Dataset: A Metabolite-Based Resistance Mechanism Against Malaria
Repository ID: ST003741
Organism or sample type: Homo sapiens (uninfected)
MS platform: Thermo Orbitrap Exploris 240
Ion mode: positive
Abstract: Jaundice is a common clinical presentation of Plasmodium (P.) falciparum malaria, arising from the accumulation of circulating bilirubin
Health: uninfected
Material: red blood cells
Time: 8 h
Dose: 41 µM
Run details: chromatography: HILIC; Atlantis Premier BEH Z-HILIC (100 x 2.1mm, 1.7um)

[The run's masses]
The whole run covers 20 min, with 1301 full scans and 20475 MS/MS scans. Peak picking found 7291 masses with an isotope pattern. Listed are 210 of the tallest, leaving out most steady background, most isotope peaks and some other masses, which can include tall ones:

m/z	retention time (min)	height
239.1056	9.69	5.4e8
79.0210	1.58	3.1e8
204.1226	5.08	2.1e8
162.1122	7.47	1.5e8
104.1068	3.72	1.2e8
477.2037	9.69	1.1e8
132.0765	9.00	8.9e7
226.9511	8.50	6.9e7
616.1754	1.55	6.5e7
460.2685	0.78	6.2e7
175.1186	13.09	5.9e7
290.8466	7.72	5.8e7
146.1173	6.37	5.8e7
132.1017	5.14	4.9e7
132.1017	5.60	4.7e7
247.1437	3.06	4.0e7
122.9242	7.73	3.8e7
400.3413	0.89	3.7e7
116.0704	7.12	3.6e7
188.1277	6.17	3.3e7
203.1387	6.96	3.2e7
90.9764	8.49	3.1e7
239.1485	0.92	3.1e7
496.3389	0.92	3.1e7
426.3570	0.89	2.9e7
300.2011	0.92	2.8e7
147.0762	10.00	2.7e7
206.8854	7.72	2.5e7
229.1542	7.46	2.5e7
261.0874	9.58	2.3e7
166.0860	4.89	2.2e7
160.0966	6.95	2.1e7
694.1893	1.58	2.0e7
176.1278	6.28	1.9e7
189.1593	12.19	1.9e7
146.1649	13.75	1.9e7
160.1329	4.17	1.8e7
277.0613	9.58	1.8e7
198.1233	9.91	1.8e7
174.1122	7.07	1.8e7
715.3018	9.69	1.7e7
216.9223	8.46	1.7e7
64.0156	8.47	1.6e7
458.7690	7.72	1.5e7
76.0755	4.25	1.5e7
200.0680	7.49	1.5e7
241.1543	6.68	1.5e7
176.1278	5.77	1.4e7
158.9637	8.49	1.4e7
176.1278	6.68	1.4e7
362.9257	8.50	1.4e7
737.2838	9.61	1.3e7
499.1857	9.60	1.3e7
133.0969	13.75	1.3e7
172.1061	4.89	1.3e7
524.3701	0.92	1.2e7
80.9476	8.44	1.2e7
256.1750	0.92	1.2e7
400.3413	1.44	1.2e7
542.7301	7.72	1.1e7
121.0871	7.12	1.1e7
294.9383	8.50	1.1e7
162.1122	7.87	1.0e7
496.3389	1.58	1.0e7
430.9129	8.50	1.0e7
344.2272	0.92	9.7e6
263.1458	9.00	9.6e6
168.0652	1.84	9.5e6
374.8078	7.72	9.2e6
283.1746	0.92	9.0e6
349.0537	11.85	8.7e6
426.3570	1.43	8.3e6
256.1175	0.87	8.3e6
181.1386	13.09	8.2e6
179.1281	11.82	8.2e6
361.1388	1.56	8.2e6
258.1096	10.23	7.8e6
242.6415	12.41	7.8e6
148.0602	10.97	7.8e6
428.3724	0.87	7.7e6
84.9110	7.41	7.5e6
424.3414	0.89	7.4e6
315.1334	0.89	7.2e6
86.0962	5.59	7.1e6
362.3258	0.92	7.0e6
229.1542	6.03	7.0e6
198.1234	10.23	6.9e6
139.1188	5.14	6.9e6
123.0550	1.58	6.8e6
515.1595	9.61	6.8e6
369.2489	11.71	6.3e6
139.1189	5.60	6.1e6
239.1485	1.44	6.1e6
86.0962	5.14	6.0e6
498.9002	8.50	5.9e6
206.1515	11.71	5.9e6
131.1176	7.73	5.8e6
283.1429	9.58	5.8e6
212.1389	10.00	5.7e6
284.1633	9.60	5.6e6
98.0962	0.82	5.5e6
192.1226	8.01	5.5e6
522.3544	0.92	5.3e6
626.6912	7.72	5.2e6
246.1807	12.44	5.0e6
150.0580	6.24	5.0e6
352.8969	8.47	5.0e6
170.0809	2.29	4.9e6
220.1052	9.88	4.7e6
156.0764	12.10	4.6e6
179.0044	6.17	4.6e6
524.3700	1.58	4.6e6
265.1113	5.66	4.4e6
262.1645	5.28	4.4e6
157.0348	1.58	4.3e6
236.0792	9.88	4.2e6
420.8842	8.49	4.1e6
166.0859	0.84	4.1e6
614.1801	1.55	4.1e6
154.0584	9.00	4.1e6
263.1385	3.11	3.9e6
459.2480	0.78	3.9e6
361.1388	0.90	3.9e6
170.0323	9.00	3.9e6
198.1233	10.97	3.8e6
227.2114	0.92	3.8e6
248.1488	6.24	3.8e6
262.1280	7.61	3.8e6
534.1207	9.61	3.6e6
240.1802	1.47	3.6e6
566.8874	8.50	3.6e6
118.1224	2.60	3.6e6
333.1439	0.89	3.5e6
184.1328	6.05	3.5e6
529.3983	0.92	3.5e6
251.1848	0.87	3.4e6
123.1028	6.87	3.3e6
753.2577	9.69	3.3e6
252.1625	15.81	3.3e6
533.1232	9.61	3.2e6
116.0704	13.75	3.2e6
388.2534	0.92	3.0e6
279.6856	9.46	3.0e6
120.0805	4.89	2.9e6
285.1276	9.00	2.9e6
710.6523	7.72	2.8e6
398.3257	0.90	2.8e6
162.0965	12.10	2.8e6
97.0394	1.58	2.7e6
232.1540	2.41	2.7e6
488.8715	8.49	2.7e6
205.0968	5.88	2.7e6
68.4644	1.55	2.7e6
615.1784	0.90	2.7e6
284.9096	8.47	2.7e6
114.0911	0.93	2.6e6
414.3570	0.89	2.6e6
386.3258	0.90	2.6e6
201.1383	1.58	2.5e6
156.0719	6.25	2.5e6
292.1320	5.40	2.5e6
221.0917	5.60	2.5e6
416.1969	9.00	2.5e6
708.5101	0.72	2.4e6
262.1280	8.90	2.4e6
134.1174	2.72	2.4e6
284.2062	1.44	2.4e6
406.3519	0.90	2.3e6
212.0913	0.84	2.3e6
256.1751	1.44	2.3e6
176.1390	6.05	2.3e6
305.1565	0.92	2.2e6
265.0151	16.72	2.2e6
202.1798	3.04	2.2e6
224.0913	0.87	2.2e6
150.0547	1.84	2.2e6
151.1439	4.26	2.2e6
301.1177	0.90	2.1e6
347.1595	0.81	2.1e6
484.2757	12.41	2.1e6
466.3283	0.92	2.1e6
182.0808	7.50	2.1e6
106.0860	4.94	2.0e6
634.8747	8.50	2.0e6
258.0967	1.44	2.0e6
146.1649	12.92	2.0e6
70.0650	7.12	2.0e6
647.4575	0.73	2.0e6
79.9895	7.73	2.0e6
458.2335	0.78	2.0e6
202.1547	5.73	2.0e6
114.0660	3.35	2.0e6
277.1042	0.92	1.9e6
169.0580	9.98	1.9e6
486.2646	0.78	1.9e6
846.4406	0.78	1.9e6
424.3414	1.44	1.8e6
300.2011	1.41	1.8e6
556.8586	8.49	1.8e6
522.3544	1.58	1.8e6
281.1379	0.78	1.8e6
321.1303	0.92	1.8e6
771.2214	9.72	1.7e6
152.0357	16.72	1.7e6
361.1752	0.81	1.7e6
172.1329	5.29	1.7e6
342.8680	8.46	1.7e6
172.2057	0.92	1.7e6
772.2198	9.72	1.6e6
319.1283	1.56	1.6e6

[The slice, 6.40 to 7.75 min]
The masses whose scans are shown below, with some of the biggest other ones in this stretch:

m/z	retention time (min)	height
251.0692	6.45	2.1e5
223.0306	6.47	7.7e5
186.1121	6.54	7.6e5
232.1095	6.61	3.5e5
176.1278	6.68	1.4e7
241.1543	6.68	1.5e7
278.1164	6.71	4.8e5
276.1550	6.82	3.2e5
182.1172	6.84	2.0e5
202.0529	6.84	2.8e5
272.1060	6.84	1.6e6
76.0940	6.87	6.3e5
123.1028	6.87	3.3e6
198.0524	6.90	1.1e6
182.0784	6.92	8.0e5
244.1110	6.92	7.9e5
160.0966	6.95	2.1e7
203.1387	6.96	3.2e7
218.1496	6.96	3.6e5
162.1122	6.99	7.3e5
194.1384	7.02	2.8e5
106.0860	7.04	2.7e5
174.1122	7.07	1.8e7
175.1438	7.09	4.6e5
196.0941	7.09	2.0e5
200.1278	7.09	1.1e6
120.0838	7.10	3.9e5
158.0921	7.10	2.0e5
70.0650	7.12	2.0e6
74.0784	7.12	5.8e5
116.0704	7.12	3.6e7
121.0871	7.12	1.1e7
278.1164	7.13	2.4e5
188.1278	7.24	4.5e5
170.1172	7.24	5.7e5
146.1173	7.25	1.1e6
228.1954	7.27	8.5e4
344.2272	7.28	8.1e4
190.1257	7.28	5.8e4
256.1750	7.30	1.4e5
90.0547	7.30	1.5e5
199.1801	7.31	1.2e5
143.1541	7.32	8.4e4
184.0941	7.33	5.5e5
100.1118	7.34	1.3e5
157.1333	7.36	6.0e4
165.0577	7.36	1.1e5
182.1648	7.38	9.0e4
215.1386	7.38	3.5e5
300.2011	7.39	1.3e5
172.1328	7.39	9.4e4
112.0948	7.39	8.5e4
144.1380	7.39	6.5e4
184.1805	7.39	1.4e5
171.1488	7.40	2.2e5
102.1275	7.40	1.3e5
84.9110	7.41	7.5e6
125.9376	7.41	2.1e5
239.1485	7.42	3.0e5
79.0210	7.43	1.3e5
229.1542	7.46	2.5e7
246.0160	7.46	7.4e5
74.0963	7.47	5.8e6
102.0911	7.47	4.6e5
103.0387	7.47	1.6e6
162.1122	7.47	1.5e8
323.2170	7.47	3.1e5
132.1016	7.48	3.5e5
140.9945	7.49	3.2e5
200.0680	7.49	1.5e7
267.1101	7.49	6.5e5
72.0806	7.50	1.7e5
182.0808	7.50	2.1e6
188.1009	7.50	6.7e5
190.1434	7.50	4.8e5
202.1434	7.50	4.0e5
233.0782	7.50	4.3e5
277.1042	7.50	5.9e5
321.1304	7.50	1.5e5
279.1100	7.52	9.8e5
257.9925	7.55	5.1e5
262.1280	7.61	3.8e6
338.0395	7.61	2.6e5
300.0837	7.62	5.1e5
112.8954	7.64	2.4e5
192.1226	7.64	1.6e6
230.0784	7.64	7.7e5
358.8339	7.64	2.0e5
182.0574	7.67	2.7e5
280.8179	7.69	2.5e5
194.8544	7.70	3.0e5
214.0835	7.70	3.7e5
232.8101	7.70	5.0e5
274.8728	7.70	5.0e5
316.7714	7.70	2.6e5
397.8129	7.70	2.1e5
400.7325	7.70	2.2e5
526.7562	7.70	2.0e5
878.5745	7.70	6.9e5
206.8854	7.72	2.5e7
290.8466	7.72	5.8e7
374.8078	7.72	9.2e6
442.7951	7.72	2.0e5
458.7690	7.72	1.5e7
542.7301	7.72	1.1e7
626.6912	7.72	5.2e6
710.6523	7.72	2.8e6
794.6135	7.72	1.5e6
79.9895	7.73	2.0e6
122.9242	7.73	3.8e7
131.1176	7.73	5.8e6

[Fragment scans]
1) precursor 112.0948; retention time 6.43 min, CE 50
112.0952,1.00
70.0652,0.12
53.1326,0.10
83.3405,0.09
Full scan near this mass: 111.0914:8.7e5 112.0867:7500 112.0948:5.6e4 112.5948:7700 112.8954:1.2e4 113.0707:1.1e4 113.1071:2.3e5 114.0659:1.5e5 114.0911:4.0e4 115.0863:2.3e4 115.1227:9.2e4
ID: The ion is C6H11N2+. What was isolated is the M+1 isotope of that ion.

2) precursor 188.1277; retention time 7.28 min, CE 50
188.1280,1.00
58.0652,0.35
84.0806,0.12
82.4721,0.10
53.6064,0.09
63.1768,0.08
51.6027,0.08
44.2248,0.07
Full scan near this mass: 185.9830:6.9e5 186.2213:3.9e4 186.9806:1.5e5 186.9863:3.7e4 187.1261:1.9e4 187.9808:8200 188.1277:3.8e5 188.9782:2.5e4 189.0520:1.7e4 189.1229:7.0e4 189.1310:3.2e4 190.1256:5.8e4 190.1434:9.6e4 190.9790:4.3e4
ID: Likely formula C9H17NO3 ([M+H]+, ion C9H18NO3+).
Peak assignments: 188.1280 C9H18NO3+ (precursor); 84.0806 C5H10N+; 58.0652 C3H8N+

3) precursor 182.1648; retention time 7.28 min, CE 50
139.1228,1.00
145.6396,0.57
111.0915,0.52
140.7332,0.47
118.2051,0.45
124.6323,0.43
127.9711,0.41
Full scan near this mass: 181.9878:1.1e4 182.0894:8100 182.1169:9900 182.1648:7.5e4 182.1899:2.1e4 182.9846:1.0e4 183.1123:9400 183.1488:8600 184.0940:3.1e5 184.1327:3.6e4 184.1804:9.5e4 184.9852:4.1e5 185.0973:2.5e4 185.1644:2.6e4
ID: Likely formula C10H19N3 ([M+H]+, ion C10H20N3+). Some main peaks are unassigned, so the spectrum may be mixed.

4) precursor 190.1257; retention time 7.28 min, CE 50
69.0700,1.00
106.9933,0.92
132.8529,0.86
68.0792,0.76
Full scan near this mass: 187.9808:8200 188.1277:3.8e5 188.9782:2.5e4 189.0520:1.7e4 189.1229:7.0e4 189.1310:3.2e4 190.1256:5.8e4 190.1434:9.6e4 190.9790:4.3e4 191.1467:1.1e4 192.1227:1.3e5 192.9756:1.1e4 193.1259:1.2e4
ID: The ion is C9H20NOS+. Some main peaks are unassigned, so the spectrum may be mixed. The spectrum may be mixed.

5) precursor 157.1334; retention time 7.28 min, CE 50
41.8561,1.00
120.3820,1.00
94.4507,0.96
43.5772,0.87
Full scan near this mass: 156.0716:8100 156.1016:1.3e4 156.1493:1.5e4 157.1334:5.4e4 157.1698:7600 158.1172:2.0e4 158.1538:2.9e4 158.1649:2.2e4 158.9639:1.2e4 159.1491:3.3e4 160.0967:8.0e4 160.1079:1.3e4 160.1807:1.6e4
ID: Best ion formula, uncertain: C8H17N2O+. A better scan would help confirm this. Some main peaks are unassigned, so the spectrum may be mixed.

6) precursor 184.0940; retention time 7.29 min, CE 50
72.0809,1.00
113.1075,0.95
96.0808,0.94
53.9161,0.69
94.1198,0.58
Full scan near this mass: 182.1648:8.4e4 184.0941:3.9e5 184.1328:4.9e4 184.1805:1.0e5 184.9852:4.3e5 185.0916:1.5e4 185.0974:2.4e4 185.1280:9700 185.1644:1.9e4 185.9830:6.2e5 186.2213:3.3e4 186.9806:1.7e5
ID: Best ion formula, uncertain: C7H15NNaO3+. A better scan would help confirm this.

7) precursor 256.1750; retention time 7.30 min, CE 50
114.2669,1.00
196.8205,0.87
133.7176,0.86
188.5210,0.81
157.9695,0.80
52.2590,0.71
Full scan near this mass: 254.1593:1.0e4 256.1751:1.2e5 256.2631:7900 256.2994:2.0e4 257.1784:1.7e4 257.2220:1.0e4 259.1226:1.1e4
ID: Best ion formula, uncertain: C10H26NO6+. Another ion of the same compound would help confirm this. Some main peaks are unassigned, so the spectrum may be mixed.

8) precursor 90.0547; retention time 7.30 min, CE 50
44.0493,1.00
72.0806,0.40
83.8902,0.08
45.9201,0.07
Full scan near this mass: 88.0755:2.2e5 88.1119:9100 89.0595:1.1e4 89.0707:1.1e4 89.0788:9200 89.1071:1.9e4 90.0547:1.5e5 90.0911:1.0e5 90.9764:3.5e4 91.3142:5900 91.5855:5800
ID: Likely formula C3H7NO2 ([M+H]+, ion C3H8NO2+).
Chance of each structure for C3H7NO2 [M+H]+: Sarcosine, CNCC(=O)O: 34%; other: 66%
Peak assignments: 44.0493 C2H6N+

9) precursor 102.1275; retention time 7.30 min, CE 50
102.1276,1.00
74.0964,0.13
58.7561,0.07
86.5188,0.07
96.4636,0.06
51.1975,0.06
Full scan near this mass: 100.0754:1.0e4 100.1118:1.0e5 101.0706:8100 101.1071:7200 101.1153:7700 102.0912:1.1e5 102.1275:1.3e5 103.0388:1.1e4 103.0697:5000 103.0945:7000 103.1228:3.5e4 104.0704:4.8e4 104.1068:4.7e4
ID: The ion is C6H16N+. A better scan would help confirm this.

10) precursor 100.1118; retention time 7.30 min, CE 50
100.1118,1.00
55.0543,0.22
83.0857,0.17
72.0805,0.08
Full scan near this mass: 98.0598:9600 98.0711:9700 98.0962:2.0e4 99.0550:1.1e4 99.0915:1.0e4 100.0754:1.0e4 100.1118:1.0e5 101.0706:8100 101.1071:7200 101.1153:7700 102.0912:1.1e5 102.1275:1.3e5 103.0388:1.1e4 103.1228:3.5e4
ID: Likely formula C6H13N ([M+H]+, ion C6H14N+). Class: Organonitrogen compounds.
Chance of each structure for C6H13N [M+H]+: Cyclohexylamine, NC1CCCCC1: 12%; 2,2,3,3-tetramethylaziridine, CC1(C)NC1(C)C: 4%; other: 84%
Peak assignments: 100.1118 C6H14N+ (precursor); 83.0857 C6H11+; 72.0805 C4H10N+; 55.0543 C4H7+

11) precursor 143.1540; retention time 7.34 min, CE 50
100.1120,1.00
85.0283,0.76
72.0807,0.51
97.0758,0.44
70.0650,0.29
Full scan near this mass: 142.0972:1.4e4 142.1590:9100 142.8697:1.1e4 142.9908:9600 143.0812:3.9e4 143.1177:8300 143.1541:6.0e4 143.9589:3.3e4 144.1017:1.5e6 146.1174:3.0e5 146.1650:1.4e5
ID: The ion is C8H19N2+.
Peak assignments: 100.1120 C6H14N+; 72.0807 C4H10N+; 70.0650 C4H8N+

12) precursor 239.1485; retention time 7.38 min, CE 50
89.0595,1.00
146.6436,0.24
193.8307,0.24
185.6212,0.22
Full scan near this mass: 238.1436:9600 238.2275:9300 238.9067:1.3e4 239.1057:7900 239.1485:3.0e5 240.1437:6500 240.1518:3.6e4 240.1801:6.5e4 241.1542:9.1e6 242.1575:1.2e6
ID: The ion is C10H23O6+. A better scan would help confirm this.
Chance of each structure for C10H22O6 [M+H]+: pentaethylene glycol, OCCOCCOCCOCCOCCO: 33%; other: 67%
Peak assignments: 89.0595 C4H9O2+

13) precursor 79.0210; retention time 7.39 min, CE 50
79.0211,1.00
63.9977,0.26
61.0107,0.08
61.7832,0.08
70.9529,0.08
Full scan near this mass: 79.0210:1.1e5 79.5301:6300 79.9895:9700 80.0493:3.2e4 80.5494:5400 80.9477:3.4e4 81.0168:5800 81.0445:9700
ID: [M+H]+ of C2H6OS; a weak lead is Dimethyl sulfoxide, C[S+](C)[O-] or something close to it.
Chance of each structure for C2H6OS [M+H]+: Dimethyl sulfoxide, C[S+](C)[O-]: 43%; 2-Mercaptoethanol, OCCS: 13%; 1-sulfanylethanol, CC(O)S: 5%; other: 39%
Peak assignments: 79.0211 C2H7OS+ (precursor); 61.0107 C2H5S+

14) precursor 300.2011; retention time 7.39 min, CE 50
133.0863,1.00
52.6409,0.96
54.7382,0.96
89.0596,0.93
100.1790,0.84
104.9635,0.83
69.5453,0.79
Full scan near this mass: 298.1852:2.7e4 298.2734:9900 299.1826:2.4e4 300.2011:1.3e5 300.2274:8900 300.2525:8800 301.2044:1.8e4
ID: [M+NH4]+ of C12H26O7; a weak lead is Hexaethylene glycol, OCCOCCOCCOCCOCCOCCO or something close to it. Some main peaks are unassigned, so the spectrum may be mixed.

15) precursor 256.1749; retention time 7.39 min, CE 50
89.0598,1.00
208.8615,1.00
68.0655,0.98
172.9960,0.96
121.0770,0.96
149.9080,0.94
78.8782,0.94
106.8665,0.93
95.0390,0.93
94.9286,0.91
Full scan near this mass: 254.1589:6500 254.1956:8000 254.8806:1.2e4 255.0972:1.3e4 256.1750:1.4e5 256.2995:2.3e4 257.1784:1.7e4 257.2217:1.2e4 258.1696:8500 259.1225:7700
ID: The ion is C10H26NO6+. Another ion of the same compound would help confirm this. Some main peaks are unassigned, so the spectrum may be mixed.

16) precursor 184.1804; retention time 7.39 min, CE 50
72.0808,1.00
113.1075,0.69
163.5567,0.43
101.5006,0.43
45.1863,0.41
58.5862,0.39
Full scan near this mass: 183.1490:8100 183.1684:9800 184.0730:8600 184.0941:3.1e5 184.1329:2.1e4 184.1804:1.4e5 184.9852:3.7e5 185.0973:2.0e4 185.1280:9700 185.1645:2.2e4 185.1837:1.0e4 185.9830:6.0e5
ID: The ion is C10H22N3+. The spectrum may be mixed.
Peak assignments: 113.1075 C6H13N2+; 72.0808 C4H10N+

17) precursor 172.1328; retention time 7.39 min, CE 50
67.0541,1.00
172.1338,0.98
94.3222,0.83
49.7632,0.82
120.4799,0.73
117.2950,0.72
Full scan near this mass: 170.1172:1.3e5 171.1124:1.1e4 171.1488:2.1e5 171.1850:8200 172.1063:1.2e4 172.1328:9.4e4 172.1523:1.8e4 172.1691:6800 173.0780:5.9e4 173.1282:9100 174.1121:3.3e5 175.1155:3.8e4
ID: The ion is C9H18NO2+. A better scan would help confirm this. Some main peaks are unassigned, so the spectrum may be mixed.

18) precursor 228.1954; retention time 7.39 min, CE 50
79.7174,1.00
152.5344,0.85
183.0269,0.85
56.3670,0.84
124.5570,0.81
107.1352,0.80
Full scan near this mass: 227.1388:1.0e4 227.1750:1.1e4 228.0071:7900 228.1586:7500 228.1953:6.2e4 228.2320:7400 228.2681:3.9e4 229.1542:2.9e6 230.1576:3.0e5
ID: Best ion formula, uncertain: C13H26NO2+. A better scan would help confirm this. Some main peaks are unassigned, so the spectrum may be mixed.

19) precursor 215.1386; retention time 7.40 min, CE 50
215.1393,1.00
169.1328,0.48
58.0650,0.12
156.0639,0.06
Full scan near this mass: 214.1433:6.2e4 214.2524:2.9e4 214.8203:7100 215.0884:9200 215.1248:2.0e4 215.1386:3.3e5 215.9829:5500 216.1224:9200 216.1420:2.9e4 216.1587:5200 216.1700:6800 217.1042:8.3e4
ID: Likely formula C10H18N2O3 ([M+H]+, ion C10H19N2O3+). Class: Carboxylic acids and derivatives.
Peak assignments: 215.1393 C10H19N2O3+ (precursor); 169.1328 C9H17N2O+; 58.0650 C3H8N+

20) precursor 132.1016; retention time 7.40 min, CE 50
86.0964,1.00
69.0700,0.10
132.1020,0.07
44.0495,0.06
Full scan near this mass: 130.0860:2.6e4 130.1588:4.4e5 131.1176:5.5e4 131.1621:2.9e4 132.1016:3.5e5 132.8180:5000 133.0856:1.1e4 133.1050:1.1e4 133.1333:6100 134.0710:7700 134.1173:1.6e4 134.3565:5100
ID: [M+H]+ of C6H13NO2; probably Leucine, CC(C)CC(N)C(=O)O or a near isomer. Class: Carboxylic acids and derivatives.
Peak assignments: 132.1020 C6H14NO2+ (precursor); 86.0964 C5H12N+; 69.0700 C5H9+; 44.0495 C2H6N+

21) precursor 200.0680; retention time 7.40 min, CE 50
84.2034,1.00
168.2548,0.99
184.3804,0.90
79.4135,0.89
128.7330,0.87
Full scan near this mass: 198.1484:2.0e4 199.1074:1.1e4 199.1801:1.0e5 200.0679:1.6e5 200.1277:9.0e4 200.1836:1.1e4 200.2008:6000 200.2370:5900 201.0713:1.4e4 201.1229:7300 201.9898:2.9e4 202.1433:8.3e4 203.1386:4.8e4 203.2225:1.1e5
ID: The ion is C7H15KNO3+. Another ion of the same compound would help confirm this. Some main peaks are unassigned, so the spectrum may be mixed.

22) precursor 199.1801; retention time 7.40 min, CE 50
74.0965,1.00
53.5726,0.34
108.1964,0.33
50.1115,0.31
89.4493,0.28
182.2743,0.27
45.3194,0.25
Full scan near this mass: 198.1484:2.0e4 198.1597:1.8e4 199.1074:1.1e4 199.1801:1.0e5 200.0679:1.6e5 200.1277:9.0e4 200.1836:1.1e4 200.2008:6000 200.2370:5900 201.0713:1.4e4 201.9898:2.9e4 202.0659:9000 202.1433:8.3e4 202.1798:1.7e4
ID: The ion is C11H23N2O+. A better scan would help confirm this. Some main peaks are unassigned, so the spectrum may be mixed.

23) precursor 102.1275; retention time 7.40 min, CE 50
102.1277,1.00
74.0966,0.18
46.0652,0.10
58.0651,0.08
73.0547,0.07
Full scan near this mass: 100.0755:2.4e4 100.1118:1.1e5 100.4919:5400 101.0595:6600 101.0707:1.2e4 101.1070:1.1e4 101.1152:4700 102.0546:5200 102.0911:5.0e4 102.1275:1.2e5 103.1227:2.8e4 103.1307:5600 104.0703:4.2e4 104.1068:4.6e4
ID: Likely Triethylamine, CCN(CC)CC (C6H15N, [M+H]+). Class: Organonitrogen compounds.
Chance of each structure for C6H15N [M+H]+: Triethylamine, CCN(CC)CC: 70%; other: 30%
Peak assignments: 102.1277 C6H16N+ (precursor); 74.0966 C4H12N+; 58.0651 C3H8N+; 46.0652 C2H8N+

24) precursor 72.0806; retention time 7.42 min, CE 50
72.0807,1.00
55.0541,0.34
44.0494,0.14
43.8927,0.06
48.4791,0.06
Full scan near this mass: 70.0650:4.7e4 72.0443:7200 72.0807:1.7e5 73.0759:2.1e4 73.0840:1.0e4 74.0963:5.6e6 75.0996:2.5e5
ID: Likely formula C4H9N ([M+H]+, ion C4H10N+).
Chance of each structure: Pyrrolidine, C1CCNC1 as [M+H]+: 22%; 1-aminobutan-2-ol, CCC(O)CN as [M+H-H2O]+: 3%; other: 75%
Peak assignments: 72.0807 C4H10N+ (precursor); 55.0541 C4H7+; 44.0494 C2H6N+

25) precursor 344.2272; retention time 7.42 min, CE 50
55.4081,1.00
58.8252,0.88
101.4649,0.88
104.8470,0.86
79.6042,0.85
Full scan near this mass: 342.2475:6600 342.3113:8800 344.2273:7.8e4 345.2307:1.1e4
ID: Best ion formula, uncertain: C14H34NO8+. A better scan would help confirm this. Some main peaks are unassigned, so the spectrum may be mixed.

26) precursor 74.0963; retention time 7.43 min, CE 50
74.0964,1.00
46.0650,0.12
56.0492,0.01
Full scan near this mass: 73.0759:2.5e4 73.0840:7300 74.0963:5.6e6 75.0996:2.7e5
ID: The ion is C4H12N+. Class: Organonitrogen compounds. May be an in-source fragment.
Peak assignments: 74.0964 C4H12N+ (precursor); 46.0650 C2H8N+

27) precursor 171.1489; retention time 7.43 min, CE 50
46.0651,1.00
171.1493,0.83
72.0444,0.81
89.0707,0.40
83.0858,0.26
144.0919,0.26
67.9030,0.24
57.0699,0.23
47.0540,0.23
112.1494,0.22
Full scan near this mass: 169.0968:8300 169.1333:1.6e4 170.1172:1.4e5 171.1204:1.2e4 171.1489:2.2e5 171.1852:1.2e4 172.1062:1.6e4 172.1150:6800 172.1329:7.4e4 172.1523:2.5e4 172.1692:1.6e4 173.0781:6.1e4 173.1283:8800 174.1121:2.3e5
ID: Likely 3-Cyclohexyl-1,1-dimethylurea, CN(C)C(=O)NC1CCCCC1 (C9H18N2O, [M+H]+). Class: Organic carbonic acids and derivatives.
Chance of each structure for C9H18N2O [M+H]+: 3-Cyclohexyl-1,1-dimethylurea, CN(C)C(=O)NC1CCCCC1: 87%; other: 13%
Peak assignments: 171.1493 C9H19N2O+ (precursor); 89.0707 C3H9N2O+; 83.0858 C6H11+ (*C1CCCCC1); 72.0444 C3H6NO+; 57.0699 C4H9+; 46.0651 C2H8N+

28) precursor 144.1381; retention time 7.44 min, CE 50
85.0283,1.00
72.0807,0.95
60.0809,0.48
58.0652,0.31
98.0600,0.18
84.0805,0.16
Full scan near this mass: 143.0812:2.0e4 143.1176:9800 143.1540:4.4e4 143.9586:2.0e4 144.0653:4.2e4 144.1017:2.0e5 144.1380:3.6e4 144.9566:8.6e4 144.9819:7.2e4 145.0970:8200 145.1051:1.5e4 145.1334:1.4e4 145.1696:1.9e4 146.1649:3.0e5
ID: The ion is C8H18NO+. The spectrum may be mixed.
Peak assignments: 84.0805 C5H10N+; 72.0807 C4H10N+; 60.0809 C3H10N+; 58.0652 C3H8N+

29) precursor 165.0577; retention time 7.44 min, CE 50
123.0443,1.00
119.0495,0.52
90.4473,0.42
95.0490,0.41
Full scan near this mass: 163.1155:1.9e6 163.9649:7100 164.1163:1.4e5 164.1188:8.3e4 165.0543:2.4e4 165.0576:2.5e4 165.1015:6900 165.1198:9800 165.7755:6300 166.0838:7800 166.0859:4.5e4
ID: Best ion formula, uncertain: C6H13O3S+. A better scan would help confirm this. Some main peaks are unassigned, so the spectrum may be mixed. The spectrum may be mixed.

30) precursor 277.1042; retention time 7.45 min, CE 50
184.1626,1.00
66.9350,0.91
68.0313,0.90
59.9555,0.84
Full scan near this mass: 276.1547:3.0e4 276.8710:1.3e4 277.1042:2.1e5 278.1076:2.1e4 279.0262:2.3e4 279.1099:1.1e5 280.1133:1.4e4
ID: Best ion formula, uncertain: C10H22KO6+. Another ion of the same compound would help confirm this. Some main peaks are unassigned, so the spectrum may be mixed.

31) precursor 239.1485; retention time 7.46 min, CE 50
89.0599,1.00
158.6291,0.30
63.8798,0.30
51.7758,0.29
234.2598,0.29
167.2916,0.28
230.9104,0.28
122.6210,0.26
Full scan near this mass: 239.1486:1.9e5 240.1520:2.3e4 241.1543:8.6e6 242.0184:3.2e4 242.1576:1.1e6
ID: Tentatively pentaethylene glycol, OCCOCCOCCOCCOCCO (C10H22O6, [M+H]+). Some main peaks are unassigned, so the spectrum may be mixed.

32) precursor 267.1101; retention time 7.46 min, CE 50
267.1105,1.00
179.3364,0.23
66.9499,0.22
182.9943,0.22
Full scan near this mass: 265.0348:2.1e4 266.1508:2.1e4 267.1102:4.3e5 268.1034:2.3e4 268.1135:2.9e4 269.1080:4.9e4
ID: The ion is C11H20KN2O3+. Another ion of the same compound would help confirm this.

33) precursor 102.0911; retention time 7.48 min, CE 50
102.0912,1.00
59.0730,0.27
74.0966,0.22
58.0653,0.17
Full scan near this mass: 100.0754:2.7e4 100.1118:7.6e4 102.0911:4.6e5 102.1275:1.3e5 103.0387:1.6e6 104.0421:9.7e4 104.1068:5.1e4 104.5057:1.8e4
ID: The ion is C5H12NO+. May be an in-source fragment.
Peak assignments: 102.0912 C5H12NO+ (precursor); 74.0966 C4H12N+; 58.0653 C3H8N+

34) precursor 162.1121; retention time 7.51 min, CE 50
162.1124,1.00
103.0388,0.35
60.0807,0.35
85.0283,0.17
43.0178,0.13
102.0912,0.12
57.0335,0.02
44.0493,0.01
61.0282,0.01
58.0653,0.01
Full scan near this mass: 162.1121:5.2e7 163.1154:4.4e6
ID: Comes out with scan 21, and the two masses fit one molecule, C7H15NO3, as [M+K]+ there and [M+H]+ here. So this ion is probably C7H16NO3+.
Peak assignments: 162.1124 C7H16NO3+ (precursor); 103.0388 C4H7O3+; 102.0912 C5H12NO+; 85.0283 C4H5O2+; 60.0807 C3H10N+; 57.0335 C3H5O+; 43.0178 C2H3O+

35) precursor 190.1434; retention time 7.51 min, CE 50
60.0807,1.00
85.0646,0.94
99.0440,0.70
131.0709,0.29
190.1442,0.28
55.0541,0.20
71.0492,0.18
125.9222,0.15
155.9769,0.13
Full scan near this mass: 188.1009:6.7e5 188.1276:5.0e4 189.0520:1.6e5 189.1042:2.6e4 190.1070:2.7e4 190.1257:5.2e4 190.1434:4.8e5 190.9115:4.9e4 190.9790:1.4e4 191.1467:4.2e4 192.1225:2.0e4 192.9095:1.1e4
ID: The ion is C9H20NO3+.
Peak assignments: 190.1442 C9H20NO3+ (precursor); 131.0709 C6H11O3+; 99.0440 C5H7O2+; 85.0646 C5H9O+; 71.0492 C4H7O+; 60.0807 C3H10N+; 55.0541 C4H7+

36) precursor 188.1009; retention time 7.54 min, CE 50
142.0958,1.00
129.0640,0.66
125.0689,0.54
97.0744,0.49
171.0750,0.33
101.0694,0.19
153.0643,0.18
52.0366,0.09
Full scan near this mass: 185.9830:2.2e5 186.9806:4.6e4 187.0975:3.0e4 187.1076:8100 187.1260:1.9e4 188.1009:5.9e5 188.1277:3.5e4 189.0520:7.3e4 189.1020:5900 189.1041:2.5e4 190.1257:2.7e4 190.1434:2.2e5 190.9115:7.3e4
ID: Losses from the precursor: NH3 to 171.0750, H2O + NH3 to 153.0643, CH2O2 to 142.0958. No confident formula. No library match.

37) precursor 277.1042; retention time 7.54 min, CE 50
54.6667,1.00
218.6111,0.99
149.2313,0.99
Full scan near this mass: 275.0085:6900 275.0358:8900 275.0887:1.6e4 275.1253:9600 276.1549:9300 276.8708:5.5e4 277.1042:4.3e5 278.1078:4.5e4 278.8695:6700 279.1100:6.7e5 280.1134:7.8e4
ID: Best ion formula, uncertain: C10H22KO6+. Another ion of the same compound would help confirm this. Some main peaks are unassigned, so the spectrum may be mixed.

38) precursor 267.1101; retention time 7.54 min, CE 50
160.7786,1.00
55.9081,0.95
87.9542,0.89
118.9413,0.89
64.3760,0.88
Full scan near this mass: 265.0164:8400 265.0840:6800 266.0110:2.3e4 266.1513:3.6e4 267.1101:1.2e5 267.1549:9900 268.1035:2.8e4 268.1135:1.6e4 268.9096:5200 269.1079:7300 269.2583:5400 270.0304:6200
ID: The ion is C11H20KN2O3+. Another ion of the same compound would help confirm this. Some main peaks are unassigned, so the spectrum may be mixed.

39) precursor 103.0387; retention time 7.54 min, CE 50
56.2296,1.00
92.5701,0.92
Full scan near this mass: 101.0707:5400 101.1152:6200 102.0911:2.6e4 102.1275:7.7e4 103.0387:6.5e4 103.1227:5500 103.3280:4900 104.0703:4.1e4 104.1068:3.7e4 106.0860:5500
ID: The ion is C4H7O3+. May be an in-source fragment. Some main peaks are unassigned, so the spectrum may be mixed.

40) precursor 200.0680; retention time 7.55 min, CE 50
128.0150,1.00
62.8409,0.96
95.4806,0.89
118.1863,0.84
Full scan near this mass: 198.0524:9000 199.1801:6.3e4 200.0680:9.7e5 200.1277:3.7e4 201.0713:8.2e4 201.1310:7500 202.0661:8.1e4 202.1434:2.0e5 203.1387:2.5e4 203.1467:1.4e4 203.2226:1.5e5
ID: The ion is C7H15KNO3+. Another ion of the same compound would help confirm this. Some main peaks are unassigned, so the spectrum may be mixed.

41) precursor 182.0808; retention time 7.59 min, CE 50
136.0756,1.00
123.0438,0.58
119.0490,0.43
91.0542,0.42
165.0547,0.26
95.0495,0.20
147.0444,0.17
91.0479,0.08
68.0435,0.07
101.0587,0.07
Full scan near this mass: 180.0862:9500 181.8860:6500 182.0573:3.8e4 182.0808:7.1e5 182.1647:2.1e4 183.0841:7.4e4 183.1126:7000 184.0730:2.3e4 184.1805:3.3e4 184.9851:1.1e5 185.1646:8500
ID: Neutral formula C9H11NO3 ([M+H]+); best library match Tyrosine, SMILES NC(Cc1ccc(O)cc1)C(=O)O. Class: Organic acids and derivatives / Carboxylic acids and derivatives.
Peak assignments: 165.0547 C9H9O3+; 147.0444 C9H7O2+; 136.0756 C8H10NO+; 123.0438 C7H7O2+; 119.0490 C8H7O+; 95.0495 C6H7O+; 91.0542 C7H7+

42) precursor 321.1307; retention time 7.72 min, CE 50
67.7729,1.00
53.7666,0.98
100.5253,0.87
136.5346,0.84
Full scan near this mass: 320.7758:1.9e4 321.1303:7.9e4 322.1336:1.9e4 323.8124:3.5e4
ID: Best ion formula, uncertain: C12H26KO7+. Another ion of the same compound would help confirm this. Some main peaks are unassigned, so the spectrum may be mixed.

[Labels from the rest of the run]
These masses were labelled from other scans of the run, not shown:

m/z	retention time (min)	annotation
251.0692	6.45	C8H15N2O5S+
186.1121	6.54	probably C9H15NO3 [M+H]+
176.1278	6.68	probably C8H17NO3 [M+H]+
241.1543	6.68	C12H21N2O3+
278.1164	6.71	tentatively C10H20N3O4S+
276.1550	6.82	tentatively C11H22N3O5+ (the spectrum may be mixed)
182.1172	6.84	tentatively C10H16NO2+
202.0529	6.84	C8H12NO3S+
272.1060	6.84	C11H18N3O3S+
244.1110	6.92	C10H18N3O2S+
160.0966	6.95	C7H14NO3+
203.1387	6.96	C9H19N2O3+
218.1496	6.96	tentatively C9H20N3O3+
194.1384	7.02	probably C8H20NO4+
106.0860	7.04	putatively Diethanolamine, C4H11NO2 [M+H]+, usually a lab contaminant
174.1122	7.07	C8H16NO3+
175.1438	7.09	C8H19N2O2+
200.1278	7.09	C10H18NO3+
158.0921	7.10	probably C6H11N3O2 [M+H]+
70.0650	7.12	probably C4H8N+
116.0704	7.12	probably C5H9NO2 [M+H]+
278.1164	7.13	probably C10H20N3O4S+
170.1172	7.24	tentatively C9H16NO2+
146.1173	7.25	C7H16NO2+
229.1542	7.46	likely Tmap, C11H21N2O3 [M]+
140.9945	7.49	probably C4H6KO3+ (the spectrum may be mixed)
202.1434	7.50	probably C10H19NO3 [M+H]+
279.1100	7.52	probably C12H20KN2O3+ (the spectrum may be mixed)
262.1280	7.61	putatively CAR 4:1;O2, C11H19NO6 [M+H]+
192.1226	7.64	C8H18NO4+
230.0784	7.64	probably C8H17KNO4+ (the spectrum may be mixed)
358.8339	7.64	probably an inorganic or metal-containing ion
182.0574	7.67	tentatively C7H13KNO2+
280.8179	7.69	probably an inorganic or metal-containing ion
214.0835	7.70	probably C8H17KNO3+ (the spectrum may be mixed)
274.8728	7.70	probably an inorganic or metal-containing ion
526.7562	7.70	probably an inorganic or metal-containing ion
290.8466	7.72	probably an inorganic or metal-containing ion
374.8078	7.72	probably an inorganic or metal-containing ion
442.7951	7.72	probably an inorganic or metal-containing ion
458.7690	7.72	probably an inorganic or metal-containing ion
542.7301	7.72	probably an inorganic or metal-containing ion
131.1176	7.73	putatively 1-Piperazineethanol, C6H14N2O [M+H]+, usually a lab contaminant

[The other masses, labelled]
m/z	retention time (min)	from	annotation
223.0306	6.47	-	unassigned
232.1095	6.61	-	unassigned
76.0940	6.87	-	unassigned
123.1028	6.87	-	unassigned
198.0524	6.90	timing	probably [M+K]+ of the molecule that gives 160.0966 (C7H13NO3)
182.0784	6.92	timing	probably [M+Na]+ of the molecule that gives 160.0966 (C7H13NO3)
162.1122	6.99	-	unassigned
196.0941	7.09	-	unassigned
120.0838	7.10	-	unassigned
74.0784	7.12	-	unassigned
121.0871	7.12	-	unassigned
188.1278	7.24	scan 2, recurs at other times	probably C9H17NO3 [M+H]+ (perhaps background, or a peak's tail)
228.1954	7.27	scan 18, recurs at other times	tentatively C13H26NO2+ (the spectrum may be mixed) (perhaps background, or a peak's tail)
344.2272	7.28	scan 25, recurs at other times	tentatively C14H34NO8+ (the spectrum may be mixed) (perhaps background, or a peak's tail)
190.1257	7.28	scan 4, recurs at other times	probably C9H20NOS+ (the spectrum may be mixed) (perhaps background, or a peak's tail)
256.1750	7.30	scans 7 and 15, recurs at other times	tentatively C10H26NO6+ (the spectrum may be mixed) (perhaps background, or a peak's tail)
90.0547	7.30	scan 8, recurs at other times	probably C3H7NO2 [M+H]+ (perhaps background, or a peak's tail)
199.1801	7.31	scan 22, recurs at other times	probably C11H23N2O+ (the spectrum may be mixed) (perhaps background, or a peak's tail)
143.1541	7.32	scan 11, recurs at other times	C8H19N2+ (perhaps background, or a peak's tail)
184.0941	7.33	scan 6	tentatively C7H15NNaO3+
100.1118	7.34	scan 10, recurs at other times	probably C6H13N [M+H]+ (perhaps background, or a peak's tail)
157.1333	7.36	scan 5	tentatively C8H17N2O+ (the spectrum may be mixed)
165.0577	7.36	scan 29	tentatively C6H13O3S+ (the spectrum may be mixed)
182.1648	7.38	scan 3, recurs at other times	probably C10H19N3 [M+H]+ (the spectrum may be mixed) (perhaps background, or a peak's tail)
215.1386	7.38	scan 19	probably C10H18N2O3 [M+H]+
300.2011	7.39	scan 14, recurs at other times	tentatively Hexaethylene glycol or an isomer, C12H26O7 [M+NH4]+ (the spectrum may be mixed), usually a lab contaminant (perhaps background, or a peak's tail)
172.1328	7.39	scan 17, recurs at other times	probably C9H18NO2+ (the spectrum may be mixed) (perhaps background, or a peak's tail)
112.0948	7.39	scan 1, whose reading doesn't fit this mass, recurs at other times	unassigned (perhaps background, or a peak's tail)
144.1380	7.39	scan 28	C8H18NO+ (the spectrum may be mixed)
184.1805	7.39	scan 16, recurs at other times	C10H22N3+ (the spectrum may be mixed) (perhaps background, or a peak's tail)
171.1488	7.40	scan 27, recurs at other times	likely 3-Cyclohexyl-1,1-dimethylurea, C9H18N2O [M+H]+ (perhaps background, or a peak's tail)
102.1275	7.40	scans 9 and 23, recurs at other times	likely Triethylamine, C6H15N [M+H]+, usually a lab contaminant (perhaps background, or a peak's tail)
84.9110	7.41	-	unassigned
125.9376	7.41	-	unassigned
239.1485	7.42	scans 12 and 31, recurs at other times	tentatively pentaethylene glycol, C10H22O6 [M+H]+ (the spectrum may be mixed), usually a lab contaminant (perhaps background, or a peak's tail)
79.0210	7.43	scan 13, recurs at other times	tentatively Dimethyl sulfoxide or an isomer, C2H6OS [M+H]+, usually a lab contaminant (perhaps background, or a peak's tail)
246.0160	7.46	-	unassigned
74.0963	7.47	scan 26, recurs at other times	C4H12N+ (perhaps background, or a peak's tail)
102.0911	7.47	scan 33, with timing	C5H12NO+, probably an in-source fragment of the molecule that gives 162.1122 (C7H15NO3)
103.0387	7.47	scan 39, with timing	C4H7O3+, probably an in-source fragment of the molecule that gives 162.1122 (C7H15NO3)
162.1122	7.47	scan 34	C7H16NO3+, which with 200.0680, 323.2170, 102.0911 and 103.0387 fits [M+H]+ of C7H15NO3
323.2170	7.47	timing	probably [2M+H]+ of the molecule that gives 162.1122 (C7H15NO3)
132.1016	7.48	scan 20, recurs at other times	likely Leucine or an isomer, C6H13NO2 [M+H]+ (perhaps background, or a peak's tail)
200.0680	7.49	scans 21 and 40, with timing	probably [M+K]+ of the molecule that gives 162.1122 (C7H15NO3)
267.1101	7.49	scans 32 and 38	probably C11H20KN2O3+
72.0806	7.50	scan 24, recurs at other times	probably C4H9N [M+H]+ (perhaps background, or a peak's tail)
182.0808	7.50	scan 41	putatively Tyrosine, C9H11NO3 [M+H]+
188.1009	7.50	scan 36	unassigned
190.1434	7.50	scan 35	C9H20NO3+
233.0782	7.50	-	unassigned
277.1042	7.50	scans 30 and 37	tentatively C10H22KO6+ (the spectrum may be mixed)
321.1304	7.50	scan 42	tentatively C12H26KO7+ (the spectrum may be mixed)
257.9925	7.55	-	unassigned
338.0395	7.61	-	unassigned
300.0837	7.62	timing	probably [M+K]+ of the molecule that gives 262.1280 (putatively CAR 4:1;O2)
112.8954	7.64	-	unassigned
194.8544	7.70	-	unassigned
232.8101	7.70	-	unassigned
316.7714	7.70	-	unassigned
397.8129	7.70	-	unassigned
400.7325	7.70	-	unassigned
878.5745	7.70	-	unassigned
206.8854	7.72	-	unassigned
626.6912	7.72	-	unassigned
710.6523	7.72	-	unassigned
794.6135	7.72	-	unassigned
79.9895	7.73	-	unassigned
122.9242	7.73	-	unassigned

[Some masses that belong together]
- At 6.95 min, 3 masses probably come from one molecule, C7H13NO3: 160.0966 [M+H]+, 182.0784 [M+Na]+ and 198.0524 [M+K]+.
- At 7.47 min, 5 masses probably come from one molecule, C7H15NO3: 162.1122 [M+H]+, 200.0680 [M+K]+, 323.2170 [2M+H]+, 102.0911 fragment and 103.0387 fragment.
- At 7.61 min, 2 masses probably come from one molecule, putatively CAR 4:1;O2 (C11H19NO6): 262.1280 [M+H]+ and 300.0837 [M+K]+.